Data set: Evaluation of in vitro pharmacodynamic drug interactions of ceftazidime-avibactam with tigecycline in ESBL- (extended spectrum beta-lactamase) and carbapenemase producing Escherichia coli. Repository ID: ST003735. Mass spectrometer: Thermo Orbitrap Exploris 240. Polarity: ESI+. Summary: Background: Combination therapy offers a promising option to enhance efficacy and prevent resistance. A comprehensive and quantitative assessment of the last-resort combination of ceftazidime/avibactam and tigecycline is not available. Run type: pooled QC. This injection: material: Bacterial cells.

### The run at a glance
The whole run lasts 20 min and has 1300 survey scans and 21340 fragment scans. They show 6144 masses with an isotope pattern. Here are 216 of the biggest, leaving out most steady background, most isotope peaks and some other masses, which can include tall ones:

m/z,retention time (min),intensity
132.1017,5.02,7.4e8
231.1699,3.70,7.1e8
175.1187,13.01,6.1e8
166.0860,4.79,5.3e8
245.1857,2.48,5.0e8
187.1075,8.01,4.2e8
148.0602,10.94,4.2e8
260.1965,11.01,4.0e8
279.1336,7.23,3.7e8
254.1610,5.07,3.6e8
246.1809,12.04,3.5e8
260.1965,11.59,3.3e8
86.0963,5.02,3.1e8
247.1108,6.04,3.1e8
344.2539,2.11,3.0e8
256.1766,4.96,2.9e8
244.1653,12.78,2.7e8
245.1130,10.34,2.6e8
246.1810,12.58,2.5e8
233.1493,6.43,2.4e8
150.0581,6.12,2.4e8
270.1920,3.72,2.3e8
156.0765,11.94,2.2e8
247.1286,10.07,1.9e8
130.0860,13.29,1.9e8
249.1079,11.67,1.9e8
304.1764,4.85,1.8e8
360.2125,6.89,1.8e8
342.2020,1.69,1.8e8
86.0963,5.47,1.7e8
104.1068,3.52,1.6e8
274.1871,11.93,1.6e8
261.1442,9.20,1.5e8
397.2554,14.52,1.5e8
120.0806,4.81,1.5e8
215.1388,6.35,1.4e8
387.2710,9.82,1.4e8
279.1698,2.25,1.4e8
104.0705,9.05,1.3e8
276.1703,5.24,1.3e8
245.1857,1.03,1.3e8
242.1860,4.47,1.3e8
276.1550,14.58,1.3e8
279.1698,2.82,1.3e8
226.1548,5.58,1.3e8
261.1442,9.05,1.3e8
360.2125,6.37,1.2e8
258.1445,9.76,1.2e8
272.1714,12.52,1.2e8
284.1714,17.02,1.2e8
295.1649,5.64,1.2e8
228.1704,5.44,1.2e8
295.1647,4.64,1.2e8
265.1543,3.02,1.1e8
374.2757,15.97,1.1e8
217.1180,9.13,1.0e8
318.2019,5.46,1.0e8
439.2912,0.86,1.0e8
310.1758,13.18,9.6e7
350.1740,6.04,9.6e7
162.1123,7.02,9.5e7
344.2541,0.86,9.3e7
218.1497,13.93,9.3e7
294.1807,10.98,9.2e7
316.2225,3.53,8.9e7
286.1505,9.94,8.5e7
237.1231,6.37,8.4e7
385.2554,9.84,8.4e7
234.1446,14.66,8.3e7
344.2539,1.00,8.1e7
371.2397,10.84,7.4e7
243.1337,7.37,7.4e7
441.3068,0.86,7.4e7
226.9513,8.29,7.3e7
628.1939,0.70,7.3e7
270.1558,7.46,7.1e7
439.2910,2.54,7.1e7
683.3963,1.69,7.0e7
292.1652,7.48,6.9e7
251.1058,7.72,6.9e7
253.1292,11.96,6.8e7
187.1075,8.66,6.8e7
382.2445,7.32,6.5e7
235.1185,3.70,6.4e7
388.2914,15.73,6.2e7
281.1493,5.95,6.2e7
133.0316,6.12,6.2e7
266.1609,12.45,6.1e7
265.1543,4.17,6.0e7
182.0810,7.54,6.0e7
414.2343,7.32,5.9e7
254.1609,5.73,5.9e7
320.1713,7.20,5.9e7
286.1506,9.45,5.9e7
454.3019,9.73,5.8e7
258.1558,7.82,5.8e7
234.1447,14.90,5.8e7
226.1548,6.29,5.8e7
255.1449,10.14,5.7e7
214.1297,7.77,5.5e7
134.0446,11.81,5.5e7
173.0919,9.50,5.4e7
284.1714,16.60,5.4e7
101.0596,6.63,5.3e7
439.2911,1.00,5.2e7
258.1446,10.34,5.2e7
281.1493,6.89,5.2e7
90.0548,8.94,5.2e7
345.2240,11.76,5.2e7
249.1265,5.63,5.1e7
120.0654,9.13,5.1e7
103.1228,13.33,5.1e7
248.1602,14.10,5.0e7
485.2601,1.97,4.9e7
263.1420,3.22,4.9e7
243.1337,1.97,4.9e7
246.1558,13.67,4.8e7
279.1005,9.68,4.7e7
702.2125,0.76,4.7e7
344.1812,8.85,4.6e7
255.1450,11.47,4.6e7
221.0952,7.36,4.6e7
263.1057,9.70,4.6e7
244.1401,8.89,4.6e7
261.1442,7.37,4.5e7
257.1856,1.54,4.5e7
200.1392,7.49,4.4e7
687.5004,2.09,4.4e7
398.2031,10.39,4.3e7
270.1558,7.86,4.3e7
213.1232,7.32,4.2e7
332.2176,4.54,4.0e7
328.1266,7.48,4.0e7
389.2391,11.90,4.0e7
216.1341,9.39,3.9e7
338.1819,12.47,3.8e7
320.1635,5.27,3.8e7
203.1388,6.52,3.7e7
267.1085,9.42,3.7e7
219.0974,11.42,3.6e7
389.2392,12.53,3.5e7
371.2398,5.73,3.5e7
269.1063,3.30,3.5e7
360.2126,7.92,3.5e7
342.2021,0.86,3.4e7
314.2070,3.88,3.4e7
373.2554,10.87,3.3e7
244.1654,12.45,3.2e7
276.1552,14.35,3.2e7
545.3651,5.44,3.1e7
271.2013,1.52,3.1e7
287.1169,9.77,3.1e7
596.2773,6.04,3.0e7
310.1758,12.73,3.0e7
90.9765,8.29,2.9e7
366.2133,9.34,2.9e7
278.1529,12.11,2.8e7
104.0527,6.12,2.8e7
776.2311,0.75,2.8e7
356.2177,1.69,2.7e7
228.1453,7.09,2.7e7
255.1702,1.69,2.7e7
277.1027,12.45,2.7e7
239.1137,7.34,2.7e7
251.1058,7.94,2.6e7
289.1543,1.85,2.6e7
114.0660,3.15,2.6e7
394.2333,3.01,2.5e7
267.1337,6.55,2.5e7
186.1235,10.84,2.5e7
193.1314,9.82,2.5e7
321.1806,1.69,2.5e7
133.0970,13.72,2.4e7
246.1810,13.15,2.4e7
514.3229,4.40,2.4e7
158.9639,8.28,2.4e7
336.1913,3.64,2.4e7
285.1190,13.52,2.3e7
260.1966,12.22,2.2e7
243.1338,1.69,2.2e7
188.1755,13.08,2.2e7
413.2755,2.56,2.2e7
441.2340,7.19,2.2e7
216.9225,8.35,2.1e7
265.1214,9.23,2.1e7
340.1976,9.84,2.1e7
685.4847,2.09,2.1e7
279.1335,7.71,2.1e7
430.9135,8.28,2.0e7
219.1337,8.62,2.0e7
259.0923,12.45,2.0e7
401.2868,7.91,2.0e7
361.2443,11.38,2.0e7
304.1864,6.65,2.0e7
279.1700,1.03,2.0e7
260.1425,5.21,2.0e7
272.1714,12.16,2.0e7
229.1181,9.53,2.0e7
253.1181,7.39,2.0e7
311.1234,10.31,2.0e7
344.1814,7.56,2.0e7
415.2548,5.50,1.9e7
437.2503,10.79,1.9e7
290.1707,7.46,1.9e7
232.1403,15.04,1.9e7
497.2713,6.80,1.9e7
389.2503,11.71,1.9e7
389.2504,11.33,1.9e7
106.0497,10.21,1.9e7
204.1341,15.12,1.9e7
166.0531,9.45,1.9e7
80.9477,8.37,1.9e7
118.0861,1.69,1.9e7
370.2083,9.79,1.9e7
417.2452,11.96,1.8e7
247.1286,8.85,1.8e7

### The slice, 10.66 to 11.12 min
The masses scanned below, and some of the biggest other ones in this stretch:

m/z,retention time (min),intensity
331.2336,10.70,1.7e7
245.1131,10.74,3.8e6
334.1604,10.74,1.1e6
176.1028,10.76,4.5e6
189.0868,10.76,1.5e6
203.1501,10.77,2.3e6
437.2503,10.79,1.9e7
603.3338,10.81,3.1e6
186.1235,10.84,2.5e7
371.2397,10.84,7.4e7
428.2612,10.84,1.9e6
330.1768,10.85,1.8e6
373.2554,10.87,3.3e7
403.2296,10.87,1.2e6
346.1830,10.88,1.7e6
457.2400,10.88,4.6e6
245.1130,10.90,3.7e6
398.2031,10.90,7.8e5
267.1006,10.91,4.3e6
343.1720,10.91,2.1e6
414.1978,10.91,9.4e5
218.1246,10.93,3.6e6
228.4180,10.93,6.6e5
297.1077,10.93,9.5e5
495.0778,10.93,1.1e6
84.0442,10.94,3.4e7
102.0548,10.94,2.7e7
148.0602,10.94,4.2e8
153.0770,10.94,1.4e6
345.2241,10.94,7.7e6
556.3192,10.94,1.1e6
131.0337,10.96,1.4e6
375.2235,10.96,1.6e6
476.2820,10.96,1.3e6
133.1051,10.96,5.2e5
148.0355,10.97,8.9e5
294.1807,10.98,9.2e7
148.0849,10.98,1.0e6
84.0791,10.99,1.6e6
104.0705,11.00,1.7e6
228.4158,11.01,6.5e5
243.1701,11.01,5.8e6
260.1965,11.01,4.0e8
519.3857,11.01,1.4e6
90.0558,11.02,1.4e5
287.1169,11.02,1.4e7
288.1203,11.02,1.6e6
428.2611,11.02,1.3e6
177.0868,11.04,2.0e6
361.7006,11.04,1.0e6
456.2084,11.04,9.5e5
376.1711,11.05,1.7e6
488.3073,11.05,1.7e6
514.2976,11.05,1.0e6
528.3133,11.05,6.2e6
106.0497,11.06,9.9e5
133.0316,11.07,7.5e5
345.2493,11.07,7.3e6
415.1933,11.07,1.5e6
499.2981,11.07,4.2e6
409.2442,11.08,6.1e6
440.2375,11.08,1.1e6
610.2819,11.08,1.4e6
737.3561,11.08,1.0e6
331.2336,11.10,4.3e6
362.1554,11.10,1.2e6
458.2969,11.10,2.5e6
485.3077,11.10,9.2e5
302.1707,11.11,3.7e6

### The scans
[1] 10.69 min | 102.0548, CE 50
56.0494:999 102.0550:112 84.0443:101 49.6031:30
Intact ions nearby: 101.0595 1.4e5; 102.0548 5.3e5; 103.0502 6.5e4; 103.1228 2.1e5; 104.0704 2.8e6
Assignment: Peaks explained: 84.0443 C4H6NO+, 56.0494 C3H6N+. Composition C4H8NO2+; not identified further. May be an in-source fragment.

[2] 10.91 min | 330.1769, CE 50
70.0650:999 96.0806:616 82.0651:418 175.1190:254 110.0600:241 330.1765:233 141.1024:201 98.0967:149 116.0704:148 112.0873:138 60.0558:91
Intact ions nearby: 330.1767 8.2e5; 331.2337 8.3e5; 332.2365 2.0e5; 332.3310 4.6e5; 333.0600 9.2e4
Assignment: Likely formula C13H23N5O5 ([M+H]+, ion C13H24N5O5+). Class: Carboxylic acids and derivatives. This scan alone may not settle the call.

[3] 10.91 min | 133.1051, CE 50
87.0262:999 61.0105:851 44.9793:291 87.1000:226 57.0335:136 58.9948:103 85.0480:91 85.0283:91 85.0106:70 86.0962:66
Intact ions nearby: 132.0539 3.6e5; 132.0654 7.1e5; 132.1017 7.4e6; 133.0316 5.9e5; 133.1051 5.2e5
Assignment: Composition C6H14NO2+; not identified further. The selected precursor is its M+1 isotope peak. The spectrum may be mixed.

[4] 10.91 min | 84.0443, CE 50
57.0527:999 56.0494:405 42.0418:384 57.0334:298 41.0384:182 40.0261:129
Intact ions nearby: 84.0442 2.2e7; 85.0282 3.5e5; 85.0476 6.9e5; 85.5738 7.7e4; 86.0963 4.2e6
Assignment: This mass peaks at the same time as that of scan 1, which has this ion among its fragments, so it may be a piece formed before the scan. From this scan alone: Assigned product ions: 57.0334 C3H5O+, 56.0494 C3H6N+, 41.0384 C3H5+. Tentative composition C4H6NO+. May be an in-source fragment. Some main peaks are unassigned, so the spectrum may be mixed.

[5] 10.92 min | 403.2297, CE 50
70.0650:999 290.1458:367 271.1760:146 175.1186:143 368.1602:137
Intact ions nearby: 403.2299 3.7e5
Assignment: Tentative composition C16H31N6O6+.
Candidates for C16H30N6O6 [M+H]+, with the chance of each:
- CCC(C)C(N)C(=O)OC(=O)CC(N)C(=O)OC(=O)C(N)CCCN=C(N)N, p=0.10
- other, p=0.90

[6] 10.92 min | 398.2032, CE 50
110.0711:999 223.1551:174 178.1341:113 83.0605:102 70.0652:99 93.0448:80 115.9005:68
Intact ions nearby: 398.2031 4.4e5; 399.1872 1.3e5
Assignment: Tentatively CCC(C)C(NC(=O)C(N)Cc1cnc[nH]1)C(=O)NC(CCC(=O)O)C(=O)O or a related isomer (C17H27N5O6, [M+H]+). Class: Polypeptides.
Candidates for C17H27N5O6 [M+H]+, with the chance of each:
- CCC(C)C(NC(=O)C(N)Cc1cnc[nH]1)C(=O)NC(CCC(=O)O)C(=O)O, p=0.40
- CC(C)CC(NC(=O)C(N)Cc1cnc[nH]1)C(=O)NC(CCC(=O)O)C(=O)O, p=0.08
- other, p=0.52

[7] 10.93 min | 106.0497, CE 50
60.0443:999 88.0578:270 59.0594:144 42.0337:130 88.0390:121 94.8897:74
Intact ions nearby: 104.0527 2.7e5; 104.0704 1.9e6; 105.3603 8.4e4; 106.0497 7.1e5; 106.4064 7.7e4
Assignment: Likely SERINE, NC(CO)C(=O)O (C3H7NO3, [M+H]+). Class: Carboxylic acids and derivatives.
Candidates for C3H7NO3 [M+H]+, with the chance of each:
- SERINE, NC(CO)C(=O)O, p=0.70
- other, p=0.30

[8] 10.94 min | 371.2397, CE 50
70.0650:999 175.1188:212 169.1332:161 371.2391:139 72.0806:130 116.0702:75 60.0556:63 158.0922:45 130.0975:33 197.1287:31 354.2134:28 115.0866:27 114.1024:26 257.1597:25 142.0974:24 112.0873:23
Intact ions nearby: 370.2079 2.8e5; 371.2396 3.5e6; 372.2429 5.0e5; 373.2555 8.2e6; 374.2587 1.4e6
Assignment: Tentatively prolylvalylarginine, CC(C)C(NC(=O)C1CCCN1)C(=O)NC(CCCN=C(N)N)C(=O)O or a related isomer (C16H30N6O4, [M+H]+). Class: Polypeptides.

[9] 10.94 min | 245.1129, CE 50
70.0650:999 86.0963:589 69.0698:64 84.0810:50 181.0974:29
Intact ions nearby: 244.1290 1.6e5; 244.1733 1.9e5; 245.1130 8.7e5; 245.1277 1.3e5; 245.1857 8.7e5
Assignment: Tentative composition C10H17N2O5+. The spectrum may be mixed.
Candidates for C10H16N2O5 [M+H]+, with the chance of each:
- Prolylglutamic acid, O=C(O)CCC(NC(=O)C1CCCN1)C(=O)O, p=0.13
- Glu-Pro, NC(CCC(=O)O)C(=O)N1CCCC1C(=O)O, p=0.03
- other, p=0.84

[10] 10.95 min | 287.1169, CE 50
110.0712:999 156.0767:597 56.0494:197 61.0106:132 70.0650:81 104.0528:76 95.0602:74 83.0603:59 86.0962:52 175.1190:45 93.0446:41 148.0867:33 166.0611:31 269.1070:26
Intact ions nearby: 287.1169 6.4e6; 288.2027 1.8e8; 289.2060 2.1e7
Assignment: [M+H]+ of C11H18N4O3S; probably methionylhistidine, CSCCC(N)C(=O)NC(Cc1cnc[nH]1)C(=O)O or a near isomer.

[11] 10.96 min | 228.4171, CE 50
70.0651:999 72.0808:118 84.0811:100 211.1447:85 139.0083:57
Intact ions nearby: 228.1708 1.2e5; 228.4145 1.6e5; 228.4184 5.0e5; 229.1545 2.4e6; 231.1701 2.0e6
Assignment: Unknown.

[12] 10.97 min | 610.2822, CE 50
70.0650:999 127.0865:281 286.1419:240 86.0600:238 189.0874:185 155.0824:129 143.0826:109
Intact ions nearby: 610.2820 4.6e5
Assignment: Tentatively NCC(=O)N1CCCC1C(=O)N1CC(O)CC1C(=O)NCC(=O)N1CCCC1C(=O)N1CC(O)CC1C(=O)NCC(=O)O or a related isomer (C26H39N7O10, [M+H]+). Class: Carboxylic acids and derivatives.

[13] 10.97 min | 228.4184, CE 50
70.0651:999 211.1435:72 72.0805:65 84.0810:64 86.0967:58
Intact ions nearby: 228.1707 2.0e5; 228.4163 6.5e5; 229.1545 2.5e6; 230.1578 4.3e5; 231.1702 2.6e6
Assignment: Not annotated.

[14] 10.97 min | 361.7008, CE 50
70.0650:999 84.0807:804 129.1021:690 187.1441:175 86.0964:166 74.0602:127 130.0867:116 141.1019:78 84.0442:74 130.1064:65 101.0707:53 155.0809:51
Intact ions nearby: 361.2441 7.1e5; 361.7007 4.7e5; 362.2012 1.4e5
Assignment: By mass alone: 129.1021 C6H13N2O+, 86.0964 C5H12N+, 84.0807 C5H10N+, 74.0602 C3H8NO+, 70.0650 C4H8N+. The spectrum may be mixed.

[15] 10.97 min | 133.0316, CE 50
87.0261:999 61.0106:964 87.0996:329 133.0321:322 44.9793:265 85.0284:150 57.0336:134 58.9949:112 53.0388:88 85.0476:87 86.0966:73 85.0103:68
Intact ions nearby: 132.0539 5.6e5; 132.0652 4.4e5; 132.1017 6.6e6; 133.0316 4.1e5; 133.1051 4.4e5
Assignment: Fragments: 87.0261 C4H7S+, 61.0106 C2H5S+, 44.9793 CHS+. Likely formula C5H8O2S ([M+H]+, ion C5H9O2S+). The spectrum may be mixed.
Candidates for C5H8O2S [M+H]+, with the chance of each:
- 3-methylsulfanyloxolan-2-one, CSC1CCOC1=O, p=0.19
- other, p=0.81

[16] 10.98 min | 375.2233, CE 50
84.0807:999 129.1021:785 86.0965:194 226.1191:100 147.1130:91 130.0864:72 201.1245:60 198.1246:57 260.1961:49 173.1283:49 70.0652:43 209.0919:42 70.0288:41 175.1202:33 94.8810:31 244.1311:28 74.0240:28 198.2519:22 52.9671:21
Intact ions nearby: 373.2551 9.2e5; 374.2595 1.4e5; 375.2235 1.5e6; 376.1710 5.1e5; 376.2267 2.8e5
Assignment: Fragments: 226.1191 C10H16N3O3+, 129.1021 C6H13N2O+, 86.0965 C5H12N+, 84.0807 C5H10N+. Likely formula C16H30N4O6 ([M+H]+, ion C16H31N4O6+).
Candidates for C16H30N4O6 [M+H]+, with the chance of each:
- isoleucylaspartyllysine, CCC(C)C(N)C(=O)NC(CC(=O)O)C(=O)NC(CCCCN)C(=O)O, p=0.24
- leucylaspartyllysine, CC(C)CC(N)C(=O)NC(CC(=O)O)C(=O)NC(CCCCN)C(=O)O, p=0.07
- other, p=0.69

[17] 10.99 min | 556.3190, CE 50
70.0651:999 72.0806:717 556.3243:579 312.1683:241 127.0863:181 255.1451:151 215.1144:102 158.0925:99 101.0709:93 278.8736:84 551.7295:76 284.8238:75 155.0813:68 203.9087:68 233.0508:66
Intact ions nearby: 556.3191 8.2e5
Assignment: By mass alone: 158.0925 C6H12N3O2+, 127.0863 C6H11N2O+, 101.0709 C4H9N2O+, 72.0806 C4H10N+, 70.0651 C4H8N+.

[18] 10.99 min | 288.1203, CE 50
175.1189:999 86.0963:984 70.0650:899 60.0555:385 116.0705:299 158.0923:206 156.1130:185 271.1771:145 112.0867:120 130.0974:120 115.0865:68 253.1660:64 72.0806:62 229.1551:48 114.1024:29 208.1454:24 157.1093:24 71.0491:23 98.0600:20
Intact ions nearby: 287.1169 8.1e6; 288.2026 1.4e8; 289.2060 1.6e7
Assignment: Likely formula C11H18N4O3S ([M+H]+, ion C11H19N4O3S+). Class: Carboxylic acids and derivatives. The selected precursor is its M+1 isotope peak. The spectrum may be mixed.

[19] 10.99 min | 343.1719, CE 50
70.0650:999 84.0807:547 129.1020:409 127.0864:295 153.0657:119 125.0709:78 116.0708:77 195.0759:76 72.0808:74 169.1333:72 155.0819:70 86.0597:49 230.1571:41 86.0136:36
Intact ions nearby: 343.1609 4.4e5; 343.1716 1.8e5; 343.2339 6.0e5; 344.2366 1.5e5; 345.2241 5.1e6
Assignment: Composition C13H23N6O5+; not identified further. This scan alone may not settle the call. The spectrum may be mixed.

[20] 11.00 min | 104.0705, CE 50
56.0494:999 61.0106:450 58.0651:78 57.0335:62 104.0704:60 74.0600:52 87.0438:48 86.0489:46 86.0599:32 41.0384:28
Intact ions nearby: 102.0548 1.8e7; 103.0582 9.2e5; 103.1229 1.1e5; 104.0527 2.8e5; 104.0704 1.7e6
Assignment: Fragment formulas: 58.0651 C3H8N+, 56.0494 C3H6N+. Likely formula C4H9NO2 ([M+H]+, ion C4H10NO2+).
Candidates for C4H9NO2 [M+H]+, with the chance of each:
- (3-aminooxetan-3-yl)methanol, NC1(CO)COC1, p=0.11
- other, p=0.89

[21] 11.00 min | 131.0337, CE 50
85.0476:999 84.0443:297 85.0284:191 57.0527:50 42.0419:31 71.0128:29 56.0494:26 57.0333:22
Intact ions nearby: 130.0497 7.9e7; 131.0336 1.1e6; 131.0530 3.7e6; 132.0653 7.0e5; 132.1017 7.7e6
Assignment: Likely formula C5H6O4 ([M+H]+, ion C5H7O4+). Some main peaks are unassigned, so the spectrum may be mixed. The spectrum may be mixed.

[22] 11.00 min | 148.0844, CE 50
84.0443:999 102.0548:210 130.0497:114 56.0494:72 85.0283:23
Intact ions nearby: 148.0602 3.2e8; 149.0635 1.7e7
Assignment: By mass alone: 102.0548 C4H8NO2+, 56.0494 C3H6N+. The spectrum may be mixed.

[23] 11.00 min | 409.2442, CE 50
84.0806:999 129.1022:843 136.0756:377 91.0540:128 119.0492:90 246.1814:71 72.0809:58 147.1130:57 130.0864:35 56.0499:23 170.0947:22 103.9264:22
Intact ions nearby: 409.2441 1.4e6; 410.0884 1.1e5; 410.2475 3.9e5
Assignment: Peaks explained: 136.0756 C8H10NO+, 129.1022 C6H13N2O+, 84.0806 C5H10N+. Tentatively Lys-Val-Tyr, CC(C)C(NC(=O)C(N)CCCCN)C(=O)NC(Cc1ccc(O)cc1)C(=O)O or a related isomer (C20H32N4O5, [M+H]+).

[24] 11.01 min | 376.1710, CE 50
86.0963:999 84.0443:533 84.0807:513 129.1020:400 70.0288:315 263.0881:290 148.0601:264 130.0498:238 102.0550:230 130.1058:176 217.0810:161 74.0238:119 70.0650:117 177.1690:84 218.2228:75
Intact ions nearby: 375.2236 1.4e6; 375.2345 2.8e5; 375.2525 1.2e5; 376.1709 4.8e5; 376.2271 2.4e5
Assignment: Likely formula C15H25N3O8 ([M+H]+, ion C15H26N3O8+).
Candidates for C15H25N3O8 [M+H]+, with the chance of each:
- Leu-Asp-Glu, CC(C)CC(N)C(=O)NC(CC(=O)O)C(=O)NC(CCC(=O)O)C(=O)O, p=0.13
- Ile-Asp-Glu, CCC(C)C(N)C(=O)NC(CC(=O)O)C(=O)NC(CCC(=O)O)C(=O)O, p=0.08
- other, p=0.79

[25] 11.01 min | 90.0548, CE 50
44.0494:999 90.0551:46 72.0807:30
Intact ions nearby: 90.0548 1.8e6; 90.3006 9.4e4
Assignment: Likely formula C3H7NO2 ([M+H]+, ion C3H8NO2+).
Candidates for C3H7NO2 [M+H]+, with the chance of each:
- Sarcosine, CNCC(=O)O, p=0.37
- other, p=0.63

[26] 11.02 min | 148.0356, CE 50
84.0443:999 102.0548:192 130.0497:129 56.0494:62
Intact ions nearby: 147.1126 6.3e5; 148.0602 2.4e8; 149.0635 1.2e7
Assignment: By mass alone: 84.0443 C4H6NO+, 56.0494 C3H6N+. The spectrum may be mixed.

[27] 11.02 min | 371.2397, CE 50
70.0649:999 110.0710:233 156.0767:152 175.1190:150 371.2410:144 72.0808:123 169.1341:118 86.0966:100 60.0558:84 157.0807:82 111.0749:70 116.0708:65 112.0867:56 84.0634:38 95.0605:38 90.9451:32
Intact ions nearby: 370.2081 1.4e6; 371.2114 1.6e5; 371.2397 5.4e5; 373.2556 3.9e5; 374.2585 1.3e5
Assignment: Tentatively prolylvalylarginine, CC(C)C(NC(=O)C1CCCN1)C(=O)NC(CCCN=C(N)N)C(=O)O or a related isomer (C16H30N6O4, [M+H]+). Class: Polypeptides.

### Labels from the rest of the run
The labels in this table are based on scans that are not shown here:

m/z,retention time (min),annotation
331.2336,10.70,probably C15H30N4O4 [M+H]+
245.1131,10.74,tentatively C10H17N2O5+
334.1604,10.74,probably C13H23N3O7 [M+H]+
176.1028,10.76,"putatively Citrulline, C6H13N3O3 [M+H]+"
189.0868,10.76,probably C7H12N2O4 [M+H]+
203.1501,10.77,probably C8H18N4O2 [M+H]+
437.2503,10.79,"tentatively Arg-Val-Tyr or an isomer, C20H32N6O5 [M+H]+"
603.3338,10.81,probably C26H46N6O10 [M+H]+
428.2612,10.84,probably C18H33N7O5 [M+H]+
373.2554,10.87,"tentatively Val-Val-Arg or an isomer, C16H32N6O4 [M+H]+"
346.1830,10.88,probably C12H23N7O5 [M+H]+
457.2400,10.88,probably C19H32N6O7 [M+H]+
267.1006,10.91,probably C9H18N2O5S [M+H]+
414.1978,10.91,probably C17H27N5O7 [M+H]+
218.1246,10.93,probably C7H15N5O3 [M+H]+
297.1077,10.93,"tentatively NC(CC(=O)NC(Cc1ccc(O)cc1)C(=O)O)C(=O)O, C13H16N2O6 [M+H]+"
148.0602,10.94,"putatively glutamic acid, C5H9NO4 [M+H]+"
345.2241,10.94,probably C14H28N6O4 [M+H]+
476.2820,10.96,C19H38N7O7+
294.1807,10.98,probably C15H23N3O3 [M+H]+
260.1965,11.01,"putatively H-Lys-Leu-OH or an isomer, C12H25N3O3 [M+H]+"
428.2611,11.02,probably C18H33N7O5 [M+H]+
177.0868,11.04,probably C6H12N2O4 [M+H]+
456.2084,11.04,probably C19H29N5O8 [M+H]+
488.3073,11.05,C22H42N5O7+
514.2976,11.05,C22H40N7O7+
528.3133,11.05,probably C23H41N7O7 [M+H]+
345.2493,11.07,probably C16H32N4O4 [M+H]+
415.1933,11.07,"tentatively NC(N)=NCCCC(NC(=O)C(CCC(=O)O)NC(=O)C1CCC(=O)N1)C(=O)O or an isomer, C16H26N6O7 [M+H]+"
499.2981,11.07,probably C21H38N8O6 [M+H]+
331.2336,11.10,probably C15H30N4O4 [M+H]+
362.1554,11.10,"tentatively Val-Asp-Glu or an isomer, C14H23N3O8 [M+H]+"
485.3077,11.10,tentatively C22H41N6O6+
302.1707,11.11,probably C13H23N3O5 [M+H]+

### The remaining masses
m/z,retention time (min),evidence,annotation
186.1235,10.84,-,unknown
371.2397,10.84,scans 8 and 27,"tentatively prolylvalylarginine or an isomer, C16H30N6O4 [M+H]+"
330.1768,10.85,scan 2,probably C13H23N5O5 [M+H]+
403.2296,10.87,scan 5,tentatively C16H31N6O6+
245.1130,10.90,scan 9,tentatively C10H17N2O5+ (the spectrum may be mixed)
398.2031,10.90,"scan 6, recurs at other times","tentatively CCC(C)C(NC(=O)C(N)Cc1cnc[nH]1)C(=O)NC(CCC(=O)O)C(=O)O or an isomer, C17H27N5O6 [M+H]+ (perhaps background, or a peak's tail)"
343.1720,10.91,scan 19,probably C13H23N6O5+ (the spectrum may be mixed)
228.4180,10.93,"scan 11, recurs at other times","unknown (perhaps background, or a peak's tail)"
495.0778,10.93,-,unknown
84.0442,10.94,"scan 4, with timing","C4H6NO+, probably an in-source fragment of the molecule that gives 102.0548 (C4H8NO2+)"
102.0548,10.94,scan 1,C4H8NO2+
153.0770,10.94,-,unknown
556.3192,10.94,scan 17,unknown
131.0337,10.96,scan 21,probably C5H6O4 [M+H]+ (the spectrum may be mixed)
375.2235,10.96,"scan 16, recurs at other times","probably C16H30N4O6 [M+H]+ (perhaps background, or a peak's tail)"
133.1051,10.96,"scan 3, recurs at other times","perhaps an isotope peak of C6H14NO2+ (perhaps background, or a peak's tail)"
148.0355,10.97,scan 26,unknown
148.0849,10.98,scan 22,unknown
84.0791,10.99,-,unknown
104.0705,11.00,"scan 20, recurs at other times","probably C4H9NO2 [M+H]+ (perhaps background, or a peak's tail)"
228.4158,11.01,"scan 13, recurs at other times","unknown (perhaps background, or a peak's tail)"
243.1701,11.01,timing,probably [M+H-NH3]+ of the molecule that gives 260.1965 (putatively H-Lys-Leu-OH or an isomer)
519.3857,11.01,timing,probably [2M+H]+ of the molecule that gives 260.1965 (putatively H-Lys-Leu-OH or an isomer)
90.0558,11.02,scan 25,probably C3H7NO2 [M+H]+
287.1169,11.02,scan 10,"likely methionylhistidine or an isomer, C11H18N4O3S [M+H]+"
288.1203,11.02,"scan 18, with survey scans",probably an isotope peak of 287.1169
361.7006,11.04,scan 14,unknown
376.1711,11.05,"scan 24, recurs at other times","probably C15H25N3O8 [M+H]+ (perhaps background, or a peak's tail)"
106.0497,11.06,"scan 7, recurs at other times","likely SERINE, C3H7NO3 [M+H]+ (perhaps background, or a peak's tail)"
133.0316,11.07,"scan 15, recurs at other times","probably C5H8O2S [M+H]+ (the spectrum may be mixed) (perhaps background, or a peak's tail)"
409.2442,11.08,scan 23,"tentatively Lys-Val-Tyr or an isomer, C20H32N4O5 [M+H]+"
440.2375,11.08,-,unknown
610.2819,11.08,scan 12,"tentatively NCC(=O)N1CCCC1C(=O)N1CC(O)CC1C(=O)NCC(=O)N1CCCC1C(=O)N1CC(O)CC1C(=O)NCC(=O)O or an isomer, C26H39N7O10 [M+H]+"
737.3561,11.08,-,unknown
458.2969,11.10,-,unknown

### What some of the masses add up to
- At 11.01 min, 3 masses probably come from one molecule, putatively H-Lys-Leu-OH or an isomer (C12H25N3O3): 260.1965 [M+H]+, 519.3857 [2M+H]+ and 243.1701 [M+H-NH3]+.